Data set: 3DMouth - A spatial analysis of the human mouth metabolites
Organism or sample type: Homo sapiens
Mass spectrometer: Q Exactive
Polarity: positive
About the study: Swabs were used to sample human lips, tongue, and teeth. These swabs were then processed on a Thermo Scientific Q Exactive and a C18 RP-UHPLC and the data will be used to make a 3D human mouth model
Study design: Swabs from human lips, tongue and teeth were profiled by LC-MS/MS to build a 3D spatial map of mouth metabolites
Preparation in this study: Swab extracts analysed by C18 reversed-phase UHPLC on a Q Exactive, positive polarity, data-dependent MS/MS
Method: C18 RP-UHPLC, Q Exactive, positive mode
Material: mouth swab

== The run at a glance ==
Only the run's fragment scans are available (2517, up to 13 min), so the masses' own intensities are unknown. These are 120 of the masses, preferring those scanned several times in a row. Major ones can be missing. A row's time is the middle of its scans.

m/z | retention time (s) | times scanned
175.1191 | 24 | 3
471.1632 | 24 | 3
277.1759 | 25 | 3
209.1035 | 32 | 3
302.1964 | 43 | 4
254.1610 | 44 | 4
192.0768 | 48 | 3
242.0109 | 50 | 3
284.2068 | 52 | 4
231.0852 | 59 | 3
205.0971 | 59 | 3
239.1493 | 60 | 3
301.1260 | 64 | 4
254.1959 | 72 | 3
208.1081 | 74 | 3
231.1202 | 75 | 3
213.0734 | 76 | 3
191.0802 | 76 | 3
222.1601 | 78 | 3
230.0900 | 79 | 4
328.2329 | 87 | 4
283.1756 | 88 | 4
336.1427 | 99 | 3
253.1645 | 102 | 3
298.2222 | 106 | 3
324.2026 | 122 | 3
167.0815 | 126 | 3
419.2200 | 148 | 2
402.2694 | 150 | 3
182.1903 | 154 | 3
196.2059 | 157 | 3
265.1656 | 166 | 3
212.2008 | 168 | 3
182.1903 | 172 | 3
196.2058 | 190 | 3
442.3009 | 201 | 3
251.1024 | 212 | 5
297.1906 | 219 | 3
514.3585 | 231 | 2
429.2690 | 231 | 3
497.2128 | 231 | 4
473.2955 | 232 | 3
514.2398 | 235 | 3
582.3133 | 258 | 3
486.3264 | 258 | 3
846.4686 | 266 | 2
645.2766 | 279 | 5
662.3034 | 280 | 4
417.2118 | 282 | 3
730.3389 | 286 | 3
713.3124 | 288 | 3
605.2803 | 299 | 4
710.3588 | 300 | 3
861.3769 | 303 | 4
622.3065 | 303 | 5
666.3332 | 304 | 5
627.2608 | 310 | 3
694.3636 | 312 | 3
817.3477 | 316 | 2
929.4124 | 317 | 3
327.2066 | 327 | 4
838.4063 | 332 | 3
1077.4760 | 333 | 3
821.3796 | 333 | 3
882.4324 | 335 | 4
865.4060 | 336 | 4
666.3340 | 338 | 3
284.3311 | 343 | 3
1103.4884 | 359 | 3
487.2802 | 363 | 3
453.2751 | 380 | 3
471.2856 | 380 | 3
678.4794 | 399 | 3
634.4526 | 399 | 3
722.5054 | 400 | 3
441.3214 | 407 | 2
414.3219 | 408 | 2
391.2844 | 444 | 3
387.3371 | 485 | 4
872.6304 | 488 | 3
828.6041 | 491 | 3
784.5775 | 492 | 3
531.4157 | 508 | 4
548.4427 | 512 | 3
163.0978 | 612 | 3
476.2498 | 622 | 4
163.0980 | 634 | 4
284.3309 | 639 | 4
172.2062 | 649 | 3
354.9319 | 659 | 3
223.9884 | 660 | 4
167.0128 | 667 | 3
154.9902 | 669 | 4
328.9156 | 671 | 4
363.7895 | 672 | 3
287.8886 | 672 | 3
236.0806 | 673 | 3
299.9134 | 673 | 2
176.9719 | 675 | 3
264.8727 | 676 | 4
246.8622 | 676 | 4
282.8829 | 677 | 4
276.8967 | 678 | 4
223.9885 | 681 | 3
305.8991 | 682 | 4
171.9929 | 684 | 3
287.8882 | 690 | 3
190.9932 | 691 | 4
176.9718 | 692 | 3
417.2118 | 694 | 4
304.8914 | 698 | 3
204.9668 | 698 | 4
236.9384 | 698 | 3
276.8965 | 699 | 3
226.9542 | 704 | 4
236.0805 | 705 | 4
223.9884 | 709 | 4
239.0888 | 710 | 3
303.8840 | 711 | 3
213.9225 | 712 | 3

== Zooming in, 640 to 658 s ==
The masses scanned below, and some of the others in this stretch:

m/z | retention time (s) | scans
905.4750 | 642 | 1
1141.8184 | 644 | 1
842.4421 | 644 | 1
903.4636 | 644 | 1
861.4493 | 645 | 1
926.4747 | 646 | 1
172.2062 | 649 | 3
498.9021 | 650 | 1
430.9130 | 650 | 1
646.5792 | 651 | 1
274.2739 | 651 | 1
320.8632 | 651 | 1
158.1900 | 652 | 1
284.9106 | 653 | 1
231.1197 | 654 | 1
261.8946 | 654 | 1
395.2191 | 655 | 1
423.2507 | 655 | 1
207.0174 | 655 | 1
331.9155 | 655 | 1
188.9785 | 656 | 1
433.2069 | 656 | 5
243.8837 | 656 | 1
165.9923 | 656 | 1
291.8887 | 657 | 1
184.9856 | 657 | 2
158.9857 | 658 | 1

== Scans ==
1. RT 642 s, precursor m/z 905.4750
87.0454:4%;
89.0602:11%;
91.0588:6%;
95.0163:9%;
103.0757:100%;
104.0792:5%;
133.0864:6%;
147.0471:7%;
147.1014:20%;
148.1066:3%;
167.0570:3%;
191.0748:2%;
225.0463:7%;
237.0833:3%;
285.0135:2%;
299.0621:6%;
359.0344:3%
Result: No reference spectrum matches. No formula scored well. Fragments with one fitting formula: 103.0757 C5H11O2+, 89.0602 C4H9O2+.

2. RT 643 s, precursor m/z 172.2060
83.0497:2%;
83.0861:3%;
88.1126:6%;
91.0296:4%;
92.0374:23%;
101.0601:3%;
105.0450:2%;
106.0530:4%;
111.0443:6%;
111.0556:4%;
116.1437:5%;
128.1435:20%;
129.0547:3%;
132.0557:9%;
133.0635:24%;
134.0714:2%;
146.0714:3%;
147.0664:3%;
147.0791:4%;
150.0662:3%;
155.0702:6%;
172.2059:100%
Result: Best ion formula, uncertain: C11H26N+. A better scan would help confirm this.

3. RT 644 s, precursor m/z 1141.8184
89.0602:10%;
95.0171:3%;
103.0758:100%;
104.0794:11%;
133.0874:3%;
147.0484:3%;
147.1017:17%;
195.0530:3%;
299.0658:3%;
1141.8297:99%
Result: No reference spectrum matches. No formula scored well. Fragments with one fitting formula: 103.0758 C5H11O2+, 89.0602 C4H9O2+.

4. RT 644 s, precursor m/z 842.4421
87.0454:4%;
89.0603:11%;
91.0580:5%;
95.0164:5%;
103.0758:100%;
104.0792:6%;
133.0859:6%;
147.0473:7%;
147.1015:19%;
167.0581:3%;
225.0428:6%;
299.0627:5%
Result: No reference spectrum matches. No formula scored well. Fragments with one fitting formula: 103.0758 C5H11O2+, 89.0603 C4H9O2+.

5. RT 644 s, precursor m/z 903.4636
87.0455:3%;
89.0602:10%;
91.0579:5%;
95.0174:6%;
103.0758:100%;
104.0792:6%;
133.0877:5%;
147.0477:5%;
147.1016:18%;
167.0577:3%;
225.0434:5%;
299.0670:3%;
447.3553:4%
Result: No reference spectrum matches. No formula scored well. Fragments with one fitting formula: 103.0758 C5H11O2+, 89.0602 C4H9O2+.

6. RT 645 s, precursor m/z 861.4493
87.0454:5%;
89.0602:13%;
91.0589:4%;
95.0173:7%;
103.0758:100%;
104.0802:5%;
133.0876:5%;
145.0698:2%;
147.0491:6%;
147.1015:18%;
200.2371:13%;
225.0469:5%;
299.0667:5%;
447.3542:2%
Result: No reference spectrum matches. No formula scored well. Fragments with one fitting formula: 103.0758 C5H11O2+, 89.0602 C4H9O2+.

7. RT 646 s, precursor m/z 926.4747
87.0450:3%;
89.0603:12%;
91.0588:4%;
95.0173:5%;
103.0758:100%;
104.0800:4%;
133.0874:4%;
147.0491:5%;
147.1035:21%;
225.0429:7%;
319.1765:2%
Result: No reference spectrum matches. No formula scored well. Fragments with one fitting formula: 103.0758 C5H11O2+, 89.0603 C4H9O2+.

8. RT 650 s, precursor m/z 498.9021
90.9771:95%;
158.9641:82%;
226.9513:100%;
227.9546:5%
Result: Reads as salt cluster ion.

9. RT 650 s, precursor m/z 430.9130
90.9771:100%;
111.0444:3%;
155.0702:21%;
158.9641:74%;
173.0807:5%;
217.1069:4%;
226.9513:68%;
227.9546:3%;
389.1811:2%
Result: Reads as salt cluster ion.

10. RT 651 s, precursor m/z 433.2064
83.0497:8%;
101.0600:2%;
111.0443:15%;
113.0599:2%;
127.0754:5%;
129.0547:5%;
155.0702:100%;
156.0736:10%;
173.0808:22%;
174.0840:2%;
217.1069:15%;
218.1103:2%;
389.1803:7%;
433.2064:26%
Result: Tentatively 1,4,7,14,17,20-hexaoxacyclohexacosane-8,13,21,26-tetrone, O=C1CCCCC(=O)OCCOCCOC(=O)CCCCC(=O)OCCOCCO1 (C20H32O10, [M+H]+).
Annotated peaks: 83.0497 = C5H7O+; 111.0443 = C6H7O2+; 127.0754 = C7H11O2+; 129.0547 = C6H9O3+; 217.1069 = C10H17O5+; 389.1803 = C18H29O9+ (C2H4O lost); 433.2064 = C20H33O10+ (precursor)
Chance of each structure for C20H32O10 [M+H]+: 1,4,7,14,17,20-hexaoxacyclohexacosane-8,13,21,26-tetrone, O=C1CCCCC(=O)OCCOCCOC(=O)CCCCC(=O)OCCOCCO1 67%; none of these 33%

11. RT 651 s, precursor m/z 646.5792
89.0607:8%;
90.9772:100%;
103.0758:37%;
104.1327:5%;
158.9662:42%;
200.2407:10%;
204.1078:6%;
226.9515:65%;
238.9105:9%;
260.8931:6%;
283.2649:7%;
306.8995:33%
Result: Reads as inorganic or metal-containing ion. A better scan would help confirm this.

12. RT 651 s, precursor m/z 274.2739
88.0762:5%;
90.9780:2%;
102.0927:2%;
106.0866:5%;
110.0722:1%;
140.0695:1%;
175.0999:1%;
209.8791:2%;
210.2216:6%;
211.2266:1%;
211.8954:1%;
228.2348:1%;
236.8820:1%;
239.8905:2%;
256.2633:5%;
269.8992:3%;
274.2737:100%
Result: Best ion formula, uncertain: C16H36NO2+.
Annotated peaks: 88.0762 = C4H10NO+; 106.0866 = C4H12NO2+; 210.2216 = C14H28N+; 256.2633 = C16H34NO+ (H2O lost); 274.2737 = C16H36NO2+ (precursor)
Chance of each structure: Lauryldiethanolamine, CCCCCCCCCCCCN(CCO)CCO as [M+H]+ 13%; Palmitic acid, CCCCCCCCCCCCCCCC(=O)O as [M+NH4]+ 6%; none of these 81%

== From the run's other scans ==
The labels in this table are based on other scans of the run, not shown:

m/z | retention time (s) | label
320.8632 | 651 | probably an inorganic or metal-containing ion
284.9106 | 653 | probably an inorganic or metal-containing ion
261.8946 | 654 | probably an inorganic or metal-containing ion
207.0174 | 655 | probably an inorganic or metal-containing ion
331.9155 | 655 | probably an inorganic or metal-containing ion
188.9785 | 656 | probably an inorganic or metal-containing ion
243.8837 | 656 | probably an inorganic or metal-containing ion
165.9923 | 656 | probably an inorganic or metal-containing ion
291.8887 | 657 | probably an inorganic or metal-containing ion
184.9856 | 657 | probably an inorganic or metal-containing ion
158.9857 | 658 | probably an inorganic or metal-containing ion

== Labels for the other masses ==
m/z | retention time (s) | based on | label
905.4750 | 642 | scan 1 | unknown
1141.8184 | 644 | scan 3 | unknown
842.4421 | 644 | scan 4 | unknown
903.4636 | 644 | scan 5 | unknown
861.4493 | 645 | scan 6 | unknown
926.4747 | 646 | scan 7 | unknown
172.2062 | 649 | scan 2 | tentatively C11H26N+
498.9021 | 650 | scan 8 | probably a salt cluster ion
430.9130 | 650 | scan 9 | probably a salt cluster ion
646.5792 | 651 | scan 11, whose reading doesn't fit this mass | unknown
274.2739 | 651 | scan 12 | tentatively C16H36NO2+
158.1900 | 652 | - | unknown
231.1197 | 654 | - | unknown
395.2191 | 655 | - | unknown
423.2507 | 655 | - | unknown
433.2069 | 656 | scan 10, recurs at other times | tentatively 1,4,7,14,17,20-hexaoxacyclohexacosane-8,13,21,26-tetrone, C20H32O10 [M+H]+, usually a lab contaminant (perhaps background, or a peak's tail)